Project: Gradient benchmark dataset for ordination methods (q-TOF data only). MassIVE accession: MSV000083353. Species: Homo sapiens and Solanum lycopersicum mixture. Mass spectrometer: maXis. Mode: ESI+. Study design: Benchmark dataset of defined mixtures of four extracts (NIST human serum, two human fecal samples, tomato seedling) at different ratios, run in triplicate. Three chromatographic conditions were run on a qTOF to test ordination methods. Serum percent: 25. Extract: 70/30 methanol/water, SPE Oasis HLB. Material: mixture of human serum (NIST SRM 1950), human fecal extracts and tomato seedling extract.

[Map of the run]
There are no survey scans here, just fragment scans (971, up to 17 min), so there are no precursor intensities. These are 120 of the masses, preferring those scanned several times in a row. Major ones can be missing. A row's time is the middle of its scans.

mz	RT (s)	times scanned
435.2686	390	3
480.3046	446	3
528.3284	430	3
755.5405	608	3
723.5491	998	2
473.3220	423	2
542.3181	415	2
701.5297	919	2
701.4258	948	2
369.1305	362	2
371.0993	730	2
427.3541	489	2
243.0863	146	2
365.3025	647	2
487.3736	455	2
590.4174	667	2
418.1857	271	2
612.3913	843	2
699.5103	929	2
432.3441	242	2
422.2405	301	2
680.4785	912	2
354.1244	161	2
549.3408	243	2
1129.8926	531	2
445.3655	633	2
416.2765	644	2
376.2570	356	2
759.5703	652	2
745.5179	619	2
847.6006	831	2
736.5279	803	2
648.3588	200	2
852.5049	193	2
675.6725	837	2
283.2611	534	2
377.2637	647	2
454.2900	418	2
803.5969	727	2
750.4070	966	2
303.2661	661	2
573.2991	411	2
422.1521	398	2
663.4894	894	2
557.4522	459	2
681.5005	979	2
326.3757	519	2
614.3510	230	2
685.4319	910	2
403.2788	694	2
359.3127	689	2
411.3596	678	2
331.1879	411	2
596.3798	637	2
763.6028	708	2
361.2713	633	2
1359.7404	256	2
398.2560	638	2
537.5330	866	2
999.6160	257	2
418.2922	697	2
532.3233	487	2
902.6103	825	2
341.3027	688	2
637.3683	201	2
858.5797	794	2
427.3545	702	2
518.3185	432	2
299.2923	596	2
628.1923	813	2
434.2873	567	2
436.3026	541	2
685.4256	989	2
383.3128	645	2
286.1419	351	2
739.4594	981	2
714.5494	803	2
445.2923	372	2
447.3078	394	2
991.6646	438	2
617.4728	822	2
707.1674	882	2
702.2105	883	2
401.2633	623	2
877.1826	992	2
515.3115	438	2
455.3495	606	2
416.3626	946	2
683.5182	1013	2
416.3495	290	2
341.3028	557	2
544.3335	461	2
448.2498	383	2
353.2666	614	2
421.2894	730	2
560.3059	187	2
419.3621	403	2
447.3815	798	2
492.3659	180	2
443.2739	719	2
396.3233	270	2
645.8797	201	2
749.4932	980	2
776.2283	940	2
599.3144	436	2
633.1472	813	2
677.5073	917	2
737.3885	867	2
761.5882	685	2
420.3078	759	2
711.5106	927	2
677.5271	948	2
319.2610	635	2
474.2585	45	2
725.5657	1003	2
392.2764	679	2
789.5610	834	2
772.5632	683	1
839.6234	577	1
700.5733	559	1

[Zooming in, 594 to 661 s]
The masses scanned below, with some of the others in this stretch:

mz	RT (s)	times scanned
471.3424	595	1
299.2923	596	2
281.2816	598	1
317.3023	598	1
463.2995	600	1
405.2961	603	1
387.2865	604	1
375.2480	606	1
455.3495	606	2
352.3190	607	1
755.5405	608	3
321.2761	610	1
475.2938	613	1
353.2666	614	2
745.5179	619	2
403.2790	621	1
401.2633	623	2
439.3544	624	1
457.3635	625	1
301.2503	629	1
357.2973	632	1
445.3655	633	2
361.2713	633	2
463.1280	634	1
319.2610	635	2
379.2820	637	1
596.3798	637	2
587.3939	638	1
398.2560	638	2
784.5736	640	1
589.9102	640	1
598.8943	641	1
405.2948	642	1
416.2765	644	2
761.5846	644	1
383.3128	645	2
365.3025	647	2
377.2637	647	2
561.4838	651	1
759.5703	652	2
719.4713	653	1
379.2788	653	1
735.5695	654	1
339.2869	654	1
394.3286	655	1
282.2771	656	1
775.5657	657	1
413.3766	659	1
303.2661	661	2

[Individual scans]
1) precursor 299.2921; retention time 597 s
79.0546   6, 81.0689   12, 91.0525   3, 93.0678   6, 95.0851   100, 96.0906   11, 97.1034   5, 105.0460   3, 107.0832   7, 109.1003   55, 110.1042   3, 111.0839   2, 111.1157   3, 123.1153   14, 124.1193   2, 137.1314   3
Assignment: Best ion formula, uncertain: C19H39O2+. This ion alone may not settle the call.
Fragment ions: 109.1003 = C8H13+; 95.0851 = C7H11+; 81.0689 = C6H9+; 79.0546 = C6H7+

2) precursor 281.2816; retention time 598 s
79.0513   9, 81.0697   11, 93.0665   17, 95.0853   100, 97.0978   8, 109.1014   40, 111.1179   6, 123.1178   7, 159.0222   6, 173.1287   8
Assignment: Ion C19H37O+, likely [M+H]+ of C19H36O; structure open. A better scan would help confirm this.
Fragment ions: 109.1014 = C8H13+; 95.0853 = C7H11+; 81.0697 = C6H9+

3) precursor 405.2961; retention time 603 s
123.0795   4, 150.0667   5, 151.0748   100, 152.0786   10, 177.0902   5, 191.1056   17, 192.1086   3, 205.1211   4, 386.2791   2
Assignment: Likely 11'-Carboxy-gamma-chromanol, Cc1c(O)cc2c(c1C)OC(C)(CCCC(C)CCCC(C)CCC(=O)O)CC2 or a close isomer (C25H40O4, [M+H]+). Likely class: Prenol lipids.
Fragment ions: 191.1056 = C12H15O2+; 177.0902 = C11H13O2+; 151.0748 = C9H11O2+; 123.0795 = C8H11O+

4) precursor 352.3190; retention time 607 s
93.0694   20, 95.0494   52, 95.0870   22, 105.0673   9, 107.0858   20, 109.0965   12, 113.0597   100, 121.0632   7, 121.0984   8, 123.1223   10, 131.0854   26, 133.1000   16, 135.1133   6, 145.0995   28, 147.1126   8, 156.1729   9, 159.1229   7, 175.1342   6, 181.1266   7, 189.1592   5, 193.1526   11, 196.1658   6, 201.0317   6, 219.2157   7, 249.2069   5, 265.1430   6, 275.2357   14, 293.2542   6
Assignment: Best ion formula, uncertain: C22H42NO2+.
Fragment ions: 275.2357 = C19H31O+; 133.1000 = C10H13+; 131.0854 = C10H11+; 113.0597 = C6H9O2+; 107.0858 = C8H11+; 95.0494 = C6H7O+; 93.0694 = C7H9+

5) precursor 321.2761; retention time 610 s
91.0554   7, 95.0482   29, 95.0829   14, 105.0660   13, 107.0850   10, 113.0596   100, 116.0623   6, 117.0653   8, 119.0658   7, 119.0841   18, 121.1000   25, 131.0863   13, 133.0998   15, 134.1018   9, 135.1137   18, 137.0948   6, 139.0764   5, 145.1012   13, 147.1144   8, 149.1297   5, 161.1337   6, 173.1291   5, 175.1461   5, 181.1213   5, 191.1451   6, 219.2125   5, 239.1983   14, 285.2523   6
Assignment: Best ion formula, uncertain: C21H37O2+. A better scan would help confirm this.
Fragment ions: 181.1213 = C11H17O2+; 145.1012 = C11H13+; 137.0948 = C9H13O+; 121.1000 = C9H13+; 113.0596 = C6H9O2+; 107.0850 = C8H11+; 95.0482 = C6H7O+
Possible structures for C21H36O2 [M+H]+ (probability): pregnanediol, CC(O)C1CCC2C3CCC4CC(O)CCC4(C)C3CCC12C: 23%; bolasterone m, CC1CC2CC(O)CCC2(C)C2CCC3(C)C(CCC3(C)O)C12: 3%; something else: 74%

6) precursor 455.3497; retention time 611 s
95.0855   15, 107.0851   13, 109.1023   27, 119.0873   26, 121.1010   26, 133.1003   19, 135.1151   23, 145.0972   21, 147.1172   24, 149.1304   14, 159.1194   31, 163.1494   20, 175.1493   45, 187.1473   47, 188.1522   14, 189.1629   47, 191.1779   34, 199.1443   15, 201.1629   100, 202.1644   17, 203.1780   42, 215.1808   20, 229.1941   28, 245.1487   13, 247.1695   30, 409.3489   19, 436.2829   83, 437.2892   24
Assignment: Ion formula C30H47O3+; adduct and structure open.

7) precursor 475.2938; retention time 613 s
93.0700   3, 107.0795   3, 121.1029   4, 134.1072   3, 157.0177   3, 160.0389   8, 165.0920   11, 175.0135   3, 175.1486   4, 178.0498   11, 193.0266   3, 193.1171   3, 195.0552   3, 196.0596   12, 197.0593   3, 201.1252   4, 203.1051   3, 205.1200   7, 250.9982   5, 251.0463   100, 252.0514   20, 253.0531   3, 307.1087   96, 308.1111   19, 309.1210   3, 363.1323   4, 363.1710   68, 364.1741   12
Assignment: Tentatively bis(2,4-ditert-butylphenyl) hydrogen phosphate, CC(C)(C)c1ccc(OP(=O)(O)Oc2ccc(C(C)(C)C)cc2C(C)(C)C)c(C(C)(C)C)c1 (C28H43O4P, [M+H]+). Likely class: Organic phosphoric acids and derivatives. A better scan would help confirm this.
Fragment ions: 363.1710 = C20H28O4P+; 307.1087 = C16H20O4P+; 251.0463 = C12H12O4P+
Possible structures for C28H43O4P [M+H]+ (probability): bis(2,4-ditert-butylphenyl) hydrogen phosphate, CC(C)(C)c1ccc(OP(=O)(O)Oc2ccc(C(C)(C)C)cc2C(C)(C)C)c(C(C)(C)C)c1: 64%; something else: 36%

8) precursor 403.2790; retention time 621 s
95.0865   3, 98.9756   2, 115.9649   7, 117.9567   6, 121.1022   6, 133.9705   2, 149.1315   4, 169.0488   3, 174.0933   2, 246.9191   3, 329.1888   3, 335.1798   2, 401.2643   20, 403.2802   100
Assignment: Ion formula C23H40NaO4+; adduct and structure open. This ion alone may not settle the call.

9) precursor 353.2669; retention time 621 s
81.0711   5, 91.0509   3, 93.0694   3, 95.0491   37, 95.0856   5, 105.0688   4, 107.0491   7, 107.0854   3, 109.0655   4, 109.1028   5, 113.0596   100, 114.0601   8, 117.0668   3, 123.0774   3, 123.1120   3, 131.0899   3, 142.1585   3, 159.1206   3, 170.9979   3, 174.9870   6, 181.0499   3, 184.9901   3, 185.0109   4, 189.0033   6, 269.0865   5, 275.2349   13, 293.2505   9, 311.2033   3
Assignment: Ion formula C21H37O4+; adduct and structure open. A better scan would help confirm this.
Fragment ions: 275.2349 = C19H31O+ (loss of C2H6O3); 113.0596 = C6H9O2+; 107.0491 = C7H7O+; 105.0688 = C8H9+; 95.0856 = C7H11+; 95.0491 = C6H7O+

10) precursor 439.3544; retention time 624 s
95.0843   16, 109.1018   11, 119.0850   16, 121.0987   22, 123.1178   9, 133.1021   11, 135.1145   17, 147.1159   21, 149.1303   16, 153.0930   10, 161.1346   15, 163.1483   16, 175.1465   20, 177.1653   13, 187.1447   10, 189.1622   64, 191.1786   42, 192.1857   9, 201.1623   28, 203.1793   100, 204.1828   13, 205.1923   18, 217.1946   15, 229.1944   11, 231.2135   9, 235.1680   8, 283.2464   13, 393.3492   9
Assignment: Ion formula C30H47O2+; adduct and structure open. A better scan would help confirm this.
Fragment ions: 393.3492 = C29H45+ (loss of CH2O2); 235.1680 = C15H23O2+; 229.1944 = C17H25+; 217.1946 = C16H25+; 203.1793 = C15H23+; 201.1623 = C15H21+; 191.1786 = C14H23+; 163.1483 = C12H19+; 147.1159 = C11H15+; 119.0850 = C9H11+; 109.1018 = C8H13+; 95.0843 = C7H11+

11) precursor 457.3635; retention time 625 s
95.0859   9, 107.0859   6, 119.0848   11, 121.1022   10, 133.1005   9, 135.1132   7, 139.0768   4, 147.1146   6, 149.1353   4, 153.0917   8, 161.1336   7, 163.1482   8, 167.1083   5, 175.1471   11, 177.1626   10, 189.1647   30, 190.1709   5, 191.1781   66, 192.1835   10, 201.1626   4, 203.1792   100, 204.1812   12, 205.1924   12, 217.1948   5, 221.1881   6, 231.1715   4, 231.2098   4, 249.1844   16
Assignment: [M+H]+ of C30H48O3; a weak lead is Oleanolic acid, CC1(C)CCC2(C(=O)O)CCC3(C)C(=CCC4C5(C)CCC(O)C(C)(C)C5CCC43C)C2C1 or something close to it.
Fragment ions: 249.1844 = C16H25O2+; 231.2098 = C17H27+; 217.1948 = C16H25+; 203.1792 = C15H23+; 201.1626 = C15H21+; 191.1781 = C14H23+; 177.1626 = C13H21+; 175.1471 = C13H19+; 163.1482 = C12H19+; 133.1005 = C10H13+; 119.0848 = C9H11+; 107.0859 = C8H11+; 95.0859 = C7H11+
Possible structures for C30H48O3 [M+H]+ (probability): Oleanolic acid, CC1(C)CCC2(C(=O)O)CCC3(C)C(=CCC4C5(C)CCC(O)C(C)(C)C5CCC43C)C2C1: 10%; Ursolic acid, CC1CCC2(C(=O)O)CCC3(C)C(=CCC4C5(C)CCC(O)C(C)(C)C5CCC43C)C2C1C: 10%; Katonic acid, CC1(C(=O)O)CCC2(C)CCC3(C)C(=CCC4C5(C)CCC(O)C(C)(C)C5CCC43C)C2C1: 7%; Ursolic acid (Malol), CC1CC(C(=O)O)C2CCC3(C)C(=CCC4C5(C)CCC(O)C(C)(C)C5CCC43C)C2C1C: 5%; Oleanolic Acid (Caryophyllin), CC1(C)CC(C(=O)O)C2CCC3(C)C(=CCC4C5(C)CCC(O)C(C)(C)C5CCC43C)C2C1: 5%; something else: 63%

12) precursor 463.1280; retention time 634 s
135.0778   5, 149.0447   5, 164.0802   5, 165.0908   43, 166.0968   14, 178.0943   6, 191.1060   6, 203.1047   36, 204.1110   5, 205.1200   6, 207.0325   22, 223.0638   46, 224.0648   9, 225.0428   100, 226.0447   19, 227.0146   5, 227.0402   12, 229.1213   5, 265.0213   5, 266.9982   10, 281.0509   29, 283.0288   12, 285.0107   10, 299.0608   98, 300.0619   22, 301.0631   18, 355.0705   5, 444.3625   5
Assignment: Formula: undetermined. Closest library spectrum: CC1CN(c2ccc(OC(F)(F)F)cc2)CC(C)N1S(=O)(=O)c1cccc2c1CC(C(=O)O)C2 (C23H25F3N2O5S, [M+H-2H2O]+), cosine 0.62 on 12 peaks; too weak to name it.

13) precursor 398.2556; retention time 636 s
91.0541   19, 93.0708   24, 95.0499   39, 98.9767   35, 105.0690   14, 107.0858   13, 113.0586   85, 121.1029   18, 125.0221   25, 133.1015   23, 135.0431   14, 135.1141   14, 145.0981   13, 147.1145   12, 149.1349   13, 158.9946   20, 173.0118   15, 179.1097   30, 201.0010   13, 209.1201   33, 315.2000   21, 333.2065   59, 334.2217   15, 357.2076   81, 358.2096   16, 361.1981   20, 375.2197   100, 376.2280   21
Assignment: By mass alone: 133.1015 C10H13+, 107.0858 C8H11+, 105.0690 C8H9+, 91.0541 C7H7+. Possible markers: 91.0541 (benzyl or tropylium). Formula: undetermined. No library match.

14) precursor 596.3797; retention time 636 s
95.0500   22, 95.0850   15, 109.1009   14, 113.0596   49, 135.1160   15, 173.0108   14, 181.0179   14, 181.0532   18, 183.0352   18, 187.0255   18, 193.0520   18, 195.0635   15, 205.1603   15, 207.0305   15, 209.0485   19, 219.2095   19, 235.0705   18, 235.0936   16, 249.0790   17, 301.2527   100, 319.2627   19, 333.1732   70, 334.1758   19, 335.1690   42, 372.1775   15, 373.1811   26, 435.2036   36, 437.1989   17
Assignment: By mass alone: 135.1160 C10H15+, 113.0596 C6H9O2+, 109.1009 C8H13+, 95.0850 C7H11+. Formula: undetermined. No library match.

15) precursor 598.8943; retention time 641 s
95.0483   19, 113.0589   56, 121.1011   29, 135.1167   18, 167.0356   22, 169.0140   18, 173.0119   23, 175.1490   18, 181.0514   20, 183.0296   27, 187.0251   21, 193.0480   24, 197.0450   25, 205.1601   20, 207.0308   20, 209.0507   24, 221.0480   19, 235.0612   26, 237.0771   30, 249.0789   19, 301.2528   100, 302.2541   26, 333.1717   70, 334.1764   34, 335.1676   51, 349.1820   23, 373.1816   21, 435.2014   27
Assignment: By mass alone: 135.1167 C10H15+, 121.1011 C9H13+. Formula: undetermined. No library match.

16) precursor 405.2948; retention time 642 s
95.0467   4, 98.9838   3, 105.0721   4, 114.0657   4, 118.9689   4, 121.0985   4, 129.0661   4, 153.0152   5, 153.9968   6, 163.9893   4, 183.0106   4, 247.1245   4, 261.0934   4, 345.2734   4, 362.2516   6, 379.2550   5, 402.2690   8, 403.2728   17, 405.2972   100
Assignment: Best ion formula, uncertain: C23H42NaO4+. This ion alone may not settle the call.

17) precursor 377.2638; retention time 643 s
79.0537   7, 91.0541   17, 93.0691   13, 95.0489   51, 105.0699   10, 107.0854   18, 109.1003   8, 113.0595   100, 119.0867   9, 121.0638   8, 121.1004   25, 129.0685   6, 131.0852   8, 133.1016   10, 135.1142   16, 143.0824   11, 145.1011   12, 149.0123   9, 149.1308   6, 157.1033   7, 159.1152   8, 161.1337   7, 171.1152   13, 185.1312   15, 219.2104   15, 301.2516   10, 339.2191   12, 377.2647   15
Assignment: By mass alone: 145.1011 C11H13+, 133.1016 C10H13+, 131.0852 C10H11+, 121.1004 C9H13+, 113.0595 C6H9O2+, 109.1003 C8H13+, 107.0854 C8H11+, 105.0699 C8H9+, 95.0489 C6H7O+, 93.0691 C7H9+, 91.0541 C7H7+, 79.0537 C6H7+. Possible markers: 91.0541 (benzyl or tropylium). Candidate ion formulas, none certain: C21H38NaO4+, score 0.12. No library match.

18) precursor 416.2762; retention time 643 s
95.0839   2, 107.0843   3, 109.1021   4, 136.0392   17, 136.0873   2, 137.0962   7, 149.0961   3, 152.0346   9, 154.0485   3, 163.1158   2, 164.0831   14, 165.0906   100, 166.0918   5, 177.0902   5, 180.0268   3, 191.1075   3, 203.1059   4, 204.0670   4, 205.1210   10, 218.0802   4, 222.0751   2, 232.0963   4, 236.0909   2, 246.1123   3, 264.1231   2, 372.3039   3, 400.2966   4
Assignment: Candidate ion formulas, none certain: C25H38NO4+, score 0.79. The first would be C25H37NO4 as [M+H]+. Under C25H38NO4+: assigned ions: 218.0802 C12H12NO3+, 205.1210 C13H17O2+, 203.1059 C13H15O2+, 177.0902 C11H13O2+, 165.0906 C10H13O2+, 152.0346 C7H6NO3+, 137.0962 C9H13O+, 136.0392 C7H6NO2+. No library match.

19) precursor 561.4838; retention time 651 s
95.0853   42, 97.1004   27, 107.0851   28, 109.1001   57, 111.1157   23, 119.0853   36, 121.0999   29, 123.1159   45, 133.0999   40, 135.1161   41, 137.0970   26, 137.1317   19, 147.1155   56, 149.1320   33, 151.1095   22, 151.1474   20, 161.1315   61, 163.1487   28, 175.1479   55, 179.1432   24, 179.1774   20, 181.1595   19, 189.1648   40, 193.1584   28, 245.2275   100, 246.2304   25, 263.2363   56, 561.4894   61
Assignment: Ion formula C36H65O4+; adduct and structure open. Likely class: Fatty Acyls.
Fragment ions: 561.4894 = precursor; 263.2363 = C18H31O+; 193.1584 = C13H21O+; 179.1432 = C12H19O+; 175.1479 = C13H19+; 163.1487 = C12H19+; 161.1315 = C12H17+; 151.1474 = C11H19+; 149.1320 = C11H17+; 147.1155 = C11H15+; 137.1317 = C10H17+; 135.1161 = C10H15+; 133.0999 = C10H13+; 123.1159 = C9H15+; 121.0999 = C9H13+; 119.0853 = C9H11+; 111.1157 = C8H15+; 109.1001 = C8H13+; 107.0851 = C8H11+; 97.1004 = C7H13+; 95.0853 = C7H11+

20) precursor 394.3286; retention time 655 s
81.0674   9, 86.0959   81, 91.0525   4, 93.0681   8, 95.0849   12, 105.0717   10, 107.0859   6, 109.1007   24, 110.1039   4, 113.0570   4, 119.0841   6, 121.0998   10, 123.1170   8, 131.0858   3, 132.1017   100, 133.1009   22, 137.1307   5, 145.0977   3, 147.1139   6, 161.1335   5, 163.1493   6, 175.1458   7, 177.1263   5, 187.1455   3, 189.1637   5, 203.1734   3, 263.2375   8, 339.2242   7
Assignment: Tentatively the lipid FA 18:2 amide of leucine (C24H43NO3, [M+H]+).
Fragment ions: 263.2375 = C18H31O+; 189.1637 = C14H21+; 177.1263 = C12H17O+; 133.1009 = C10H13+; 132.1017 = C6H14NO2+; 123.1170 = C9H15+; 109.1007 = C8H13+; 107.0859 = C8H11+; 95.0849 = C7H11+; 86.0959 = C5H12N+

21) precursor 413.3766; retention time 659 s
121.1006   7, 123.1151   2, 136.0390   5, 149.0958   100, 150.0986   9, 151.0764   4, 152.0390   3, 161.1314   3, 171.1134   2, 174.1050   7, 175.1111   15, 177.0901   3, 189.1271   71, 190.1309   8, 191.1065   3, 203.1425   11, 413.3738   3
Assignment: [M+H-H2O]+ of C29H50O2; a weak lead is alpha-Tocopherol, Cc1c(C)c2c(c(C)c1O)CCC(C)(CCCC(C)CCCC(C)CCCC(C)C)O2 or something close to it. Likely class: Prenol lipids.
Fragment ions: 413.3738 = precursor; 203.1425 = C14H19O+; 189.1271 = C13H17O+; 175.1111 = C12H15O+; 149.0958 = C10H13O+; 121.1006 = C9H13+

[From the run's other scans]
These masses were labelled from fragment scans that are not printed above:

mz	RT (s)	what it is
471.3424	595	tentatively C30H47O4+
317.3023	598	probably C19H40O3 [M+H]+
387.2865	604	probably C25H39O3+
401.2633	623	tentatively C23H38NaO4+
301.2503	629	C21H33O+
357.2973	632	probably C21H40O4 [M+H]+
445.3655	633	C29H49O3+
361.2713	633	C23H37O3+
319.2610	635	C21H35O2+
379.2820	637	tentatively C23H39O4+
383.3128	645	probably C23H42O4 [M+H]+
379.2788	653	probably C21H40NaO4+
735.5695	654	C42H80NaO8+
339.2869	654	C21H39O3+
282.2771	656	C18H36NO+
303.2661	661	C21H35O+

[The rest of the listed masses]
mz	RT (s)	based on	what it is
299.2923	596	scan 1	tentatively C19H39O2+
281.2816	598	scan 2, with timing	probably [M+H-2H2O]+ of the molecule that gives 317.3023 (C19H40O3)
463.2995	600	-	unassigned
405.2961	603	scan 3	likely 11'-Carboxy-gamma-chromanol or an isomer, C25H40O4 [M+H]+
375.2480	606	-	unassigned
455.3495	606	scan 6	probably C30H47O3+
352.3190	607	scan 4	tentatively C22H42NO2+
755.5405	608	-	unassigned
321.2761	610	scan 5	tentatively C21H37O2+
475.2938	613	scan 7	tentatively bis(2,4-ditert-butylphenyl) hydrogen phosphate, C28H43O4P [M+H]+, usually a lab contaminant
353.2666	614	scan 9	probably C21H37O4+
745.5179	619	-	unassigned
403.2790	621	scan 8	probably C23H40NaO4+
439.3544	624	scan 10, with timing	probably [M+H-H2O]+ of the molecule that gives 457.3635 (tentatively Oleanolic acid or an isomer)
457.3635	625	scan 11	tentatively Oleanolic acid or an isomer, C30H48O3 [M+H]+
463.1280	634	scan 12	unassigned
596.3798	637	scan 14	unassigned
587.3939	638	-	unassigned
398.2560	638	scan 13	unassigned
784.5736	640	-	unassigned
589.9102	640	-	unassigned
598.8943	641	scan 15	unassigned
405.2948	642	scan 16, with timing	probably [M+Na]+ of the molecule that gives 383.3128 (C23H42O4)
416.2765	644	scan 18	unassigned
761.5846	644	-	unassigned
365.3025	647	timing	probably [M+H-H2O]+ of the molecule that gives 383.3128 (C23H42O4)
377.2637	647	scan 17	unassigned
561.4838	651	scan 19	C36H65O4+
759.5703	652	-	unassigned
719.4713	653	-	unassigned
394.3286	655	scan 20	tentatively FA 18:2 amide of leucine, C24H43NO3 [M+H]+
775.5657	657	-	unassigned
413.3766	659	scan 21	tentatively alpha-Tocopherol or an isomer, C29H50O2 [M+H-H2O]+

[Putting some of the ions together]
- At 598 s, 2 masses probably come from one molecule, C19H40O3: 317.3023 [M+H]+ and 281.2816 [M+H-2H2O]+.
- At 625 s, 2 masses probably come from one molecule, tentatively Oleanolic acid or an isomer (C30H48O3): 457.3635 [M+H]+ and 439.3544 [M+H-H2O]+.
- At 645 s, 3 masses probably come from one molecule, C23H42O4: 383.3128 [M+H]+, 405.2948 [M+Na]+ and 365.3025 [M+H-H2O]+.